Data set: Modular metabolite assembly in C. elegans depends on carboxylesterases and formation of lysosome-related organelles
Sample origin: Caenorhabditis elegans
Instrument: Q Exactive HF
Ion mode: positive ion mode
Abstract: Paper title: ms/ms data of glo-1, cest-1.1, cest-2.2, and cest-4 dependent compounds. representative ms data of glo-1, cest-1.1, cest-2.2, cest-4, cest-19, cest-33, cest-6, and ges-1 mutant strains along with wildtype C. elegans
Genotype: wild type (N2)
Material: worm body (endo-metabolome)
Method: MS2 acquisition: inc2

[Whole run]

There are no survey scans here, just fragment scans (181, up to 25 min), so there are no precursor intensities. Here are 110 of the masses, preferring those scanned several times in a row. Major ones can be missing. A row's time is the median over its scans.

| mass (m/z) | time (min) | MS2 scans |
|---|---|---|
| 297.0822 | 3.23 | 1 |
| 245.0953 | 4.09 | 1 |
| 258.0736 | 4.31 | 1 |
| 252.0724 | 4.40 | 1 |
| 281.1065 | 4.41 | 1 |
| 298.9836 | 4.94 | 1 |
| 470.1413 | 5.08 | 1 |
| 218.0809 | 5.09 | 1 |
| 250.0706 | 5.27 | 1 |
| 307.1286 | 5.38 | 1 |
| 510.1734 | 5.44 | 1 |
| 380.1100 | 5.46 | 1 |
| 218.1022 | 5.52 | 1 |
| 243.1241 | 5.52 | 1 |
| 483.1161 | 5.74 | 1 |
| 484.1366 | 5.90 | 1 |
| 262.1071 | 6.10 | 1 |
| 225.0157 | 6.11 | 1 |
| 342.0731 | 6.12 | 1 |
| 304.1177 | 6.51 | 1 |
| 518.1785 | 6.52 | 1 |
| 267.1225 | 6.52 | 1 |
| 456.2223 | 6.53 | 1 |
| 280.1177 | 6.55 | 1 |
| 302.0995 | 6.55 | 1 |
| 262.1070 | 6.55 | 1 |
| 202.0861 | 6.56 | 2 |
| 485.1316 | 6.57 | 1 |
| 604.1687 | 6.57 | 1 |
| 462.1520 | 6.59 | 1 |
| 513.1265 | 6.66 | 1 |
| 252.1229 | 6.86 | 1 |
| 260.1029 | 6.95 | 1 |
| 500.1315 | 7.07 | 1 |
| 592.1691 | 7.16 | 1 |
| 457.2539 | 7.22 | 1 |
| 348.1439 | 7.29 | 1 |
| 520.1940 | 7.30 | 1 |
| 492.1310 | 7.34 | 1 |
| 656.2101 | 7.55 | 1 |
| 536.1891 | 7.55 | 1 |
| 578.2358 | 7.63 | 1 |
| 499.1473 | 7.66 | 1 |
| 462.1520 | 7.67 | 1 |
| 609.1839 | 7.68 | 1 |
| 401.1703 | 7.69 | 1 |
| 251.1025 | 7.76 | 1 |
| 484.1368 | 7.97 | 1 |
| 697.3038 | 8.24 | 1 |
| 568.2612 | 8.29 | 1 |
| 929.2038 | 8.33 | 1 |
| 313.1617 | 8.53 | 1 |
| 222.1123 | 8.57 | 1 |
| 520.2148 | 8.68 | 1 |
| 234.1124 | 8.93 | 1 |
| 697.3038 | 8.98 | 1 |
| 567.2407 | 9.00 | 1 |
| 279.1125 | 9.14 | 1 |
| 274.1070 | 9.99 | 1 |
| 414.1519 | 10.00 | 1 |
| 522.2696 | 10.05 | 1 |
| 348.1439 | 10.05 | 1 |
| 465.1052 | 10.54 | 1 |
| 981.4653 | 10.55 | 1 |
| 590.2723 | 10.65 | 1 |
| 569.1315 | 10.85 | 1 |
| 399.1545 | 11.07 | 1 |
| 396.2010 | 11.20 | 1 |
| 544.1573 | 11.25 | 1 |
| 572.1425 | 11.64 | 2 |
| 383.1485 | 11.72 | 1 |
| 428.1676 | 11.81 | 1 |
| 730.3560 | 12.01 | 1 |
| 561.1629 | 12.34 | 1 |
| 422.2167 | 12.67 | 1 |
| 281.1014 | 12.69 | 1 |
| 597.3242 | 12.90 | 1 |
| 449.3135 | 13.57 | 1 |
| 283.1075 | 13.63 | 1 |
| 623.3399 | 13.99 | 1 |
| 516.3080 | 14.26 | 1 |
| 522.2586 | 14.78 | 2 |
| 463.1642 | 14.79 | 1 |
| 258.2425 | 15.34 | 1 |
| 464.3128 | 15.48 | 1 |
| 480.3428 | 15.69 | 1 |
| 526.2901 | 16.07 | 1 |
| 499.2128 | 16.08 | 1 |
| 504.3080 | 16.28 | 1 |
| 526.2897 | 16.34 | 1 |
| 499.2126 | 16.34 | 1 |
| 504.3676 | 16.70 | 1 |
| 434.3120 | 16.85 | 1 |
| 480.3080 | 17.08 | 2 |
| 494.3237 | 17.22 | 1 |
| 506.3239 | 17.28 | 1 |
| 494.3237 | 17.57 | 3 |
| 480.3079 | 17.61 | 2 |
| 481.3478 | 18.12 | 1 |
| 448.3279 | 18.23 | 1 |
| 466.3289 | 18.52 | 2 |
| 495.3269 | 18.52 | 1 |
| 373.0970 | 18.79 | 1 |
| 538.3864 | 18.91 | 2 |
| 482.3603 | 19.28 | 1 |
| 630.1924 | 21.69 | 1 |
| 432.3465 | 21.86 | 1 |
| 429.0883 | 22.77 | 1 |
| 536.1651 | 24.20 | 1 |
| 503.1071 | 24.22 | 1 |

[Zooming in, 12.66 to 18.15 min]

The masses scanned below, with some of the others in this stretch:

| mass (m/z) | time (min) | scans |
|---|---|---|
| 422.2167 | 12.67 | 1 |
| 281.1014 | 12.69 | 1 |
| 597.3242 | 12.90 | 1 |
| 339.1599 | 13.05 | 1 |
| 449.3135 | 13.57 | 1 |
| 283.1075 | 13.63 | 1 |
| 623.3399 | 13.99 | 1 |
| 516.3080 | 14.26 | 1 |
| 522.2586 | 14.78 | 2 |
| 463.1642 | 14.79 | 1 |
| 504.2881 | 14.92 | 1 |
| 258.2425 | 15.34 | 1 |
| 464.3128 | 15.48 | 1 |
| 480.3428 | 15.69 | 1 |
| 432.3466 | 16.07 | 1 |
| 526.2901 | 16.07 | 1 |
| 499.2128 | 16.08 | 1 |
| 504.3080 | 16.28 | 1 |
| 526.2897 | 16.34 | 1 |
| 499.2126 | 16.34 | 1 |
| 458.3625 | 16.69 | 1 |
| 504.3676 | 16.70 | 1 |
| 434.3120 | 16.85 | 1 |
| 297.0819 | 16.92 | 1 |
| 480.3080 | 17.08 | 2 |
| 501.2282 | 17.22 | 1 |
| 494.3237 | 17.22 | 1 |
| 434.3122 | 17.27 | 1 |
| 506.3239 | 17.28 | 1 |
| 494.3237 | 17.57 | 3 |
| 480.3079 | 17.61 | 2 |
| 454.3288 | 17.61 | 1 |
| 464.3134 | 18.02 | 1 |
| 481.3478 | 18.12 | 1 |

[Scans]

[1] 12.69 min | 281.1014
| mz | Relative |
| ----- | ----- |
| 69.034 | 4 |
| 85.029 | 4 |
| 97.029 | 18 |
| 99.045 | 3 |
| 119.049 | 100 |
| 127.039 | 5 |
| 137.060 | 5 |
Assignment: Composition C14H17O6+; not identified further. Estimated probability 0.95.
Assigned peaks: 85.029 = C4H5O2+; 97.029 = C5H5O2+; 119.049 = C8H7O+; 127.039 = C6H7O3+; 137.060 = C8H9O2+

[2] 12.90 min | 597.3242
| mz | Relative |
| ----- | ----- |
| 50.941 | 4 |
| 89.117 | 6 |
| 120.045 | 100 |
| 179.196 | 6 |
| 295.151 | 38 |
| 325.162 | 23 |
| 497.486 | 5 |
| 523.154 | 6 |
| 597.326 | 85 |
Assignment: Not annotated.

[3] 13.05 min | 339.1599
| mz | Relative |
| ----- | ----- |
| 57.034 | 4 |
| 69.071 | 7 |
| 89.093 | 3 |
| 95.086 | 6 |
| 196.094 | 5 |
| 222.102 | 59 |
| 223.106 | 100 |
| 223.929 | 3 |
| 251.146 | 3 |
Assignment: Small ions: 95.086 C7H11+, 69.071 C5H9+.

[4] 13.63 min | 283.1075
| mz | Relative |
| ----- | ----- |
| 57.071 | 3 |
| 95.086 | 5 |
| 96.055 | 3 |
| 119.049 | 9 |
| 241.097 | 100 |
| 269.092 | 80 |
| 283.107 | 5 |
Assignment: Ion C16H15N2O3+, likely [M+H]+ of C16H14N2O3; structure open. Estimated probability 0.88.
Assigned peaks: 119.049 = C8H7O+; 241.097 = C14H13N2O2+ loss of C2H2O; 269.092 = C15H13N2O3+ loss of CH2; 283.107 = C16H15N2O3+ precursor

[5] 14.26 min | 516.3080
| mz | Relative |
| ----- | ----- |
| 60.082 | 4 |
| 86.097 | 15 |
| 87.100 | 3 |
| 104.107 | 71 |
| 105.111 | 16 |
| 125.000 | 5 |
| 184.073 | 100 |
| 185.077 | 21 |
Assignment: Level 3: LPC 18:4 | C26H46NO7P | [M+H]+.
Assigned peaks: 86.097 = C5H12N+; 104.107 = C5H14NO+; 125.000 = C2H6O4P+; 184.073 = C5H15NO4P+

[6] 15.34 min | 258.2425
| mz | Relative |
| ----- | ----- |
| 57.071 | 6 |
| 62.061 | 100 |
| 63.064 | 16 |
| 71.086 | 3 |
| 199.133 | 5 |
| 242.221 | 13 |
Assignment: [M+H]+ of NAE 13:0, C15H31NO2 (rule-based lipid annotation).
Assigned peaks: 57.071 = C4H9+; 62.061 = C2H8NO+

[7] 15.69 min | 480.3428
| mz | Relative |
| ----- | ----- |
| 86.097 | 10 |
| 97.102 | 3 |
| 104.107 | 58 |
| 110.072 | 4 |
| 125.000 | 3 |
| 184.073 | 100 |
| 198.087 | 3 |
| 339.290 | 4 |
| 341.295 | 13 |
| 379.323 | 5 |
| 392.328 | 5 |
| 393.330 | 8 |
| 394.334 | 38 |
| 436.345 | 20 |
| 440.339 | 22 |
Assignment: Small ions: 104.107 C5H14NO+, 86.097 C5H12N+. Possible markers: 104.107 (choline). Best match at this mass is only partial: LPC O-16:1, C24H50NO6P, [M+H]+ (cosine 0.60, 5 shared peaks).

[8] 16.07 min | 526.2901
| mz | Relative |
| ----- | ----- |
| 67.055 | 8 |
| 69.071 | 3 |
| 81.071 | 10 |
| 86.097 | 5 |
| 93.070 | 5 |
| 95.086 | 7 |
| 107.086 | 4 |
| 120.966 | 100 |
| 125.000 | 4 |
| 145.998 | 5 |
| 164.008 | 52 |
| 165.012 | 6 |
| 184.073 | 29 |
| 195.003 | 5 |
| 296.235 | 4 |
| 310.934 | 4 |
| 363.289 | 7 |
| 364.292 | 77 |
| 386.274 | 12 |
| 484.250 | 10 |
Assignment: Composition C25H46NNaO7P+; not identified further.

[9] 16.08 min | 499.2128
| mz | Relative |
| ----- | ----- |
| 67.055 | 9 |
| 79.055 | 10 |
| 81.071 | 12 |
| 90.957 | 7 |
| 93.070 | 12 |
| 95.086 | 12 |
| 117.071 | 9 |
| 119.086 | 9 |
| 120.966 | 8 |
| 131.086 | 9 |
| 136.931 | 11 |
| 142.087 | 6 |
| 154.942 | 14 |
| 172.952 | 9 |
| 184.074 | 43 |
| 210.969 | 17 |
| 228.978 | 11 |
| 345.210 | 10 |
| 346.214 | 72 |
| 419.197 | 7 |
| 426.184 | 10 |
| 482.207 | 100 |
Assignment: Small ions: 142.087 C7H12NO2+, 131.086 C10H11+, 119.086 C9H11+, 117.071 C9H9+, 95.086 C7H11+, 93.070 C7H9+, 81.071 C6H9+, 79.055 C6H7+, 67.055 C5H7+.

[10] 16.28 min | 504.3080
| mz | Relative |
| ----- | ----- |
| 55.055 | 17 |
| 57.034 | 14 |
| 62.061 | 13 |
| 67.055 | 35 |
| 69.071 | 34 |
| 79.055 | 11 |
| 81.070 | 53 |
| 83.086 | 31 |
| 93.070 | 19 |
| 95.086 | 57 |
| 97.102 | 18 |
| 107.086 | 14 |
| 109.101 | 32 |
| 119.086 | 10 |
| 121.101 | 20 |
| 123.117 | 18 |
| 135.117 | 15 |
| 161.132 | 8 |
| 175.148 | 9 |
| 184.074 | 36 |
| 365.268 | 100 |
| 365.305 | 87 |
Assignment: Best ion formula, uncertain: C25H47NO7P+. This ion alone may not settle the call. Estimated probability 0.74.
Assigned peaks: 55.055 = C4H7+; 57.034 = C3H5O+; 62.061 = C2H8NO+; 67.055 = C5H7+; 69.071 = C5H9+; 79.055 = C6H7+; 81.070 = C6H9+; 83.086 = C6H11+; 93.070 = C7H9+; 95.086 = C7H11+; 97.102 = C7H13+; 107.086 = C8H11+; 109.101 = C8H13+; 119.086 = C9H11+; 121.101 = C9H13+; 123.117 = C9H15+; 135.117 = C10H15+; 161.132 = C12H17+; 175.148 = C13H19+; 184.074 = C5H15NO4P+; 365.305 = C23H41O3+

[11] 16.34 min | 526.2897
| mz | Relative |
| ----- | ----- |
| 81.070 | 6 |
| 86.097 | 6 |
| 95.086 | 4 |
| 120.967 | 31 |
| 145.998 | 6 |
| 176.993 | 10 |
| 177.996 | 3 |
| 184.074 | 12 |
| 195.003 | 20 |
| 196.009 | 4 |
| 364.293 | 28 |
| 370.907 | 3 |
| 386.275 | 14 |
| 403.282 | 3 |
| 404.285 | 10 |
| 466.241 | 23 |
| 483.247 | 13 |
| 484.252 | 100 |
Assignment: Best ion formula, uncertain: C25H46NNaO7P+.

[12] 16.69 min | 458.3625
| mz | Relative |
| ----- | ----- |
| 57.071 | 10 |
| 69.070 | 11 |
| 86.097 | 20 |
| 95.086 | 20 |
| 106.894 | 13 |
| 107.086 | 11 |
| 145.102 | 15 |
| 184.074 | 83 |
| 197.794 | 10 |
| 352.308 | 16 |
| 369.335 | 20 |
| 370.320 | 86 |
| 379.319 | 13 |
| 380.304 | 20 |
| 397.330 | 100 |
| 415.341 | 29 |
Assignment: Small ions: 145.102 C11H13+, 107.086 C8H11+, 95.086 C7H11+, 86.097 C5H12N+, 69.070 C5H9+, 57.071 C4H9+.

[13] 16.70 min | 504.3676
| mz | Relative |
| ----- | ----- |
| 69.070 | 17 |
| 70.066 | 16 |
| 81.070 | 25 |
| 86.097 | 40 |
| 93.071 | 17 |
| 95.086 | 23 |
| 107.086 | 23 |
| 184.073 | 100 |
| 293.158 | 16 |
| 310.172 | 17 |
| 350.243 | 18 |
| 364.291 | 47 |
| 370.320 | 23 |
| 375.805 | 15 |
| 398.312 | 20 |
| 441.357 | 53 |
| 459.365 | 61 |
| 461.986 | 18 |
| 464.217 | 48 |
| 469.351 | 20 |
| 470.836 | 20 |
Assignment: Small ions: 107.086 C8H11+, 95.086 C7H11+, 93.071 C7H9+, 86.097 C5H12N+, 81.070 C6H9+, 70.066 C4H8N+, 69.070 C5H9+. Possible markers: 70.066 (proline immonium).

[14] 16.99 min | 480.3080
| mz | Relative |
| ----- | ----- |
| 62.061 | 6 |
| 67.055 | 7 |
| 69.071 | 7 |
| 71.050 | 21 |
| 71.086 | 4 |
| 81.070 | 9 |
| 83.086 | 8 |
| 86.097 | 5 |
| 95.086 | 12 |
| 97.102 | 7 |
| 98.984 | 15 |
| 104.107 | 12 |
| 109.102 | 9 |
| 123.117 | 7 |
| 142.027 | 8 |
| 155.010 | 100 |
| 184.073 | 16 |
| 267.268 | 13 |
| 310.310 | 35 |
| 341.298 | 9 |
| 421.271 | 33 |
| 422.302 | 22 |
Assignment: Likely the lipid LPE 18:1 (C23H46NO7P, [M+H]+). Estimated probability 0.77.
Assigned peaks: 62.061 = C2H8NO+; 67.055 = C5H7+; 69.071 = C5H9+; 71.050 = C4H7O+; 71.086 = C5H11+; 81.070 = C6H9+; 83.086 = C6H11+; 86.097 = C5H12N+; 95.086 = C7H11+; 97.102 = C7H13+; 98.984 = H4O4P+; 104.107 = C5H14NO+; 109.102 = C8H13+; 123.117 = C9H15+; 142.027 = C2H9NO4P+; 155.010 = C3H8O5P+; 184.073 = C5H15NO4P+

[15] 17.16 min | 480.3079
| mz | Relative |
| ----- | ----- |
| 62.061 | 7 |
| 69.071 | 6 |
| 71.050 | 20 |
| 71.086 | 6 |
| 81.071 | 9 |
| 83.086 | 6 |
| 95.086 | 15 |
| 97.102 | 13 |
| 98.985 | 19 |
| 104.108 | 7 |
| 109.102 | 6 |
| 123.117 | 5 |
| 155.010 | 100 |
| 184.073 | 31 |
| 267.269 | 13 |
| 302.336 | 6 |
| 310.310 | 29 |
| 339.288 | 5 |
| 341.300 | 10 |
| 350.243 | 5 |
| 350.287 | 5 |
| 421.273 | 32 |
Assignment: Level 3: LPC 15:1 | C23H46NO7P | [M+H]+.
Assigned peaks: 62.061 = C2H8NO+; 69.071 = C5H9+; 71.050 = C4H7O+; 71.086 = C5H11+; 81.071 = C6H9+; 83.086 = C6H11+; 95.086 = C7H11+; 97.102 = C7H13+; 98.985 = H4O4P+; 104.108 = C5H14NO+; 109.102 = C8H13+; 123.117 = C9H15+; 155.010 = C3H8O5P+; 184.073 = C5H15NO4P+; 267.269 = C18H35O+; 421.273 = C21H42O6P+ loss of C2H5NO

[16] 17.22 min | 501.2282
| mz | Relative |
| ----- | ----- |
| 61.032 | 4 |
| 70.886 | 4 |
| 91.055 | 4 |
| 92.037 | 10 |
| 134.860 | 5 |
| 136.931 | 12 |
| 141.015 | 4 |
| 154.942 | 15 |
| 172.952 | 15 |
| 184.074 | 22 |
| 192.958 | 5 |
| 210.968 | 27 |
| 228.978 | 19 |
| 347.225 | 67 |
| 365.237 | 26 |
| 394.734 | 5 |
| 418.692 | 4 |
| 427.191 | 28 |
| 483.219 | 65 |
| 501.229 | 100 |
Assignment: Precursor loses H2O to 483.219. Small ions: 91.055 C7H7+. Ranked ion formulas (unconfirmed): C25H39Cl2N2O4+ 0.15.

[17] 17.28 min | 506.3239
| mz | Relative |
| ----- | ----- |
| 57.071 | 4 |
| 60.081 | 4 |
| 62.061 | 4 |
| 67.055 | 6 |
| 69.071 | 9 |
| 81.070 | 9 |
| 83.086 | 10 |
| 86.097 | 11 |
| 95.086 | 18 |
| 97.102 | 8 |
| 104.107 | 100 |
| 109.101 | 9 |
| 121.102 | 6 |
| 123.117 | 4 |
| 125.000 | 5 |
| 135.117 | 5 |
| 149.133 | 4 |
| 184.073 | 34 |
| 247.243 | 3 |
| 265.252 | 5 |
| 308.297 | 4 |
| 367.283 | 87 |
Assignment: Level 3: LPC 17:2 | C25H48NO7P | [M+H]+.
Assigned peaks: 60.081 = C3H10N+; 67.055 = C5H7+; 69.071 = C5H9+; 81.070 = C6H9+; 83.086 = C6H11+; 86.097 = C5H12N+; 95.086 = C7H11+; 97.102 = C7H13+; 104.107 = C5H14NO+; 109.101 = C8H13+; 121.102 = C9H13+; 125.000 = C2H6O4P+; 135.117 = C10H15+; 149.133 = C11H17+; 184.073 = C5H15NO4P+; 265.252 = C18H33O+

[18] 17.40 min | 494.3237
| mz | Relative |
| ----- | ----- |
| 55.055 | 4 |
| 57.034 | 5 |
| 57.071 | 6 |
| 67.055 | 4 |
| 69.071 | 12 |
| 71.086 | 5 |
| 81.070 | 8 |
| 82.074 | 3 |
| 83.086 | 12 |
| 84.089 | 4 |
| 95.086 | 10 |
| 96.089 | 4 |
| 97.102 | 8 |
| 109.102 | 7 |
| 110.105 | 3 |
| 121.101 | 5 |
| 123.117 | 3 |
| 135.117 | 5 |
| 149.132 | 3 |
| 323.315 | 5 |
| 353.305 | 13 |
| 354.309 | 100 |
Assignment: Composition C24H49NO7P+; not identified further.

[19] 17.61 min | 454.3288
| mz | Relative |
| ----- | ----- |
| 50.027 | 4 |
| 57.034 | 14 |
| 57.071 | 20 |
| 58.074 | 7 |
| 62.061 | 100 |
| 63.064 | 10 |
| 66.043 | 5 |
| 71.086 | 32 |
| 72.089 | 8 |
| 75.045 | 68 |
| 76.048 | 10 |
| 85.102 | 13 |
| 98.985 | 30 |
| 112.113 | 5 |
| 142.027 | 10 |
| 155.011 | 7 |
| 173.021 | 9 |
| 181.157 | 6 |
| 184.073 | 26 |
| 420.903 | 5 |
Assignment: Tentatively the lipid LPE O-17:0 (C22H48NO6P, [M+H]+). Estimated probability 0.60.
Assigned peaks: 57.034 = C3H5O+; 57.071 = C4H9+; 62.061 = C2H8NO+; 71.086 = C5H11+; 75.045 = C3H7O2+; 85.102 = C6H13+; 98.985 = H4O4P+; 112.113 = C7H14N+; 142.027 = C2H9NO4P+; 155.011 = C3H8O5P+; 173.021 = C3H10O6P+; 184.073 = C5H15NO4P+

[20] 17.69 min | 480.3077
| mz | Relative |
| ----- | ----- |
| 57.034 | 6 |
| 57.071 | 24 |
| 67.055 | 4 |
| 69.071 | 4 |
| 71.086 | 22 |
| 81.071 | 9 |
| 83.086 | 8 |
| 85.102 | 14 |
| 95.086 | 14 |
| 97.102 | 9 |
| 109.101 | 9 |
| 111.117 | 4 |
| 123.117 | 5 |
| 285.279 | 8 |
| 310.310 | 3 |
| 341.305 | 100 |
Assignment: Best ion formula, uncertain: C23H47NO7P+. Estimated probability 0.85.
Assigned peaks: 57.034 = C3H5O+; 57.071 = C4H9+; 69.071 = C5H9+; 71.086 = C5H11+; 81.071 = C6H9+; 83.086 = C6H11+; 85.102 = C6H13+; 95.086 = C7H11+; 97.102 = C7H13+; 109.101 = C8H13+; 111.117 = C8H15+; 123.117 = C9H15+; 285.279 = C18H37O2+; 341.305 = C21H41O3+

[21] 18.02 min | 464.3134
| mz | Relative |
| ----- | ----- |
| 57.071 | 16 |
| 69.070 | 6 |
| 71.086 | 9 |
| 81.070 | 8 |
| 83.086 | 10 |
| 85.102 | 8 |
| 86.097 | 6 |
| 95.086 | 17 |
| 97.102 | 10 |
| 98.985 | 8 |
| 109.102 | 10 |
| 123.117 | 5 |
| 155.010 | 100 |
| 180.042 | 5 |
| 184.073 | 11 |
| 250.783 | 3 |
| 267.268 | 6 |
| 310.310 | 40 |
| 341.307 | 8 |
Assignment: Tentatively the lipid LPE 18:0 (C23H48NO7P, [M+H-H2O]+). Estimated probability 0.66.
Assigned peaks: 57.071 = C4H9+; 69.070 = C5H9+; 71.086 = C5H11+; 81.070 = C6H9+; 83.086 = C6H11+; 85.102 = C6H13+; 86.097 = C5H12N+; 95.086 = C7H11+; 97.102 = C7H13+; 98.985 = H4O4P+; 109.102 = C8H13+; 123.117 = C9H15+; 155.010 = C3H8O5P+; 180.042 = C5H11NO4P+; 184.073 = C5H15NO4P+; 267.268 = C18H35O+; 341.307 = C21H41O3+

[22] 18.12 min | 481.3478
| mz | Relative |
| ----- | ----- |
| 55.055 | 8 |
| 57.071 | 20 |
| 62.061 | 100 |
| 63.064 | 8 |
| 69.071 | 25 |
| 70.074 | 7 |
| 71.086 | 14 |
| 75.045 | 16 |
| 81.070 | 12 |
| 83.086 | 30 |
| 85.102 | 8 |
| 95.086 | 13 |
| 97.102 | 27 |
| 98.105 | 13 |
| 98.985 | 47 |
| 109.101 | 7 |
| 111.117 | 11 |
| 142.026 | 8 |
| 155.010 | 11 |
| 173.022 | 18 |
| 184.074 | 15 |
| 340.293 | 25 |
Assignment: Small ions: 111.117 C8H15+, 109.101 C8H13+, 97.102 C7H13+, 95.086 C7H11+, 85.102 C6H13+, 83.086 C6H11+, 81.070 C6H9+, 75.045 C3H7O2+, 71.086 C5H11+, 69.071 C5H9+, 62.061 C2H8NO+.

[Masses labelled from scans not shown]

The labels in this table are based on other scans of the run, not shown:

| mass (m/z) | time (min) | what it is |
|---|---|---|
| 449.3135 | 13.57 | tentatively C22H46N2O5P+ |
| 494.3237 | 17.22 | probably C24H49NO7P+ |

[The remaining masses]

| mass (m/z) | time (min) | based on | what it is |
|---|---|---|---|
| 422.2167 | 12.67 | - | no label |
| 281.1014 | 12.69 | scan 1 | C14H17O6+ |
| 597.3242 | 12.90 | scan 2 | no label |
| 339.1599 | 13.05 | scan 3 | no label |
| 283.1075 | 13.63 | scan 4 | probably C16H14N2O3 [M+H]+ |
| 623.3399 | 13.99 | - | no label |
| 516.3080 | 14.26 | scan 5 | LPC 18:4, C26H46NO7P [M+H]+ |
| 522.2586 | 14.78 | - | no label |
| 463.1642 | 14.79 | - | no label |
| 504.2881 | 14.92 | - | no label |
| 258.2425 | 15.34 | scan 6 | NAE 13:0, C15H31NO2 [M+H]+ |
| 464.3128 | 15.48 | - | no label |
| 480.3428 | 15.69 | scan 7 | no label |
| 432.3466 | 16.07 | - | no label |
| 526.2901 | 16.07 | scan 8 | probably C25H46NNaO7P+ |
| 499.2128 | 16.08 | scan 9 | no label |
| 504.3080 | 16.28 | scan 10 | tentatively C25H47NO7P+ |
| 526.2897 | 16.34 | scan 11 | tentatively C25H46NNaO7P+ |
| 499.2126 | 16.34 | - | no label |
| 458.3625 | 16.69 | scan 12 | no label |
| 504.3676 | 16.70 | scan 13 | no label |
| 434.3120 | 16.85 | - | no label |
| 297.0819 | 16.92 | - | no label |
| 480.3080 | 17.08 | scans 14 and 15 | likely LPE 18:1, C23H46NO7P [M+H]+ |
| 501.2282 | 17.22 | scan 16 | no label |
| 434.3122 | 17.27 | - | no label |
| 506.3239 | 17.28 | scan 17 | LPC 17:2, C25H48NO7P [M+H]+ |
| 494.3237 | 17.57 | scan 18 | probably C24H49NO7P+ |
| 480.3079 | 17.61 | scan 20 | tentatively C23H47NO7P+ |
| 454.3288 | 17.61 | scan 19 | tentatively LPE O-17:0, C22H48NO6P [M+H]+ |
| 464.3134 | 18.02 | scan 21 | tentatively LPE 18:0, C23H48NO7P [M+H-H2O]+ |
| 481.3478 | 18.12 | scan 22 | no label |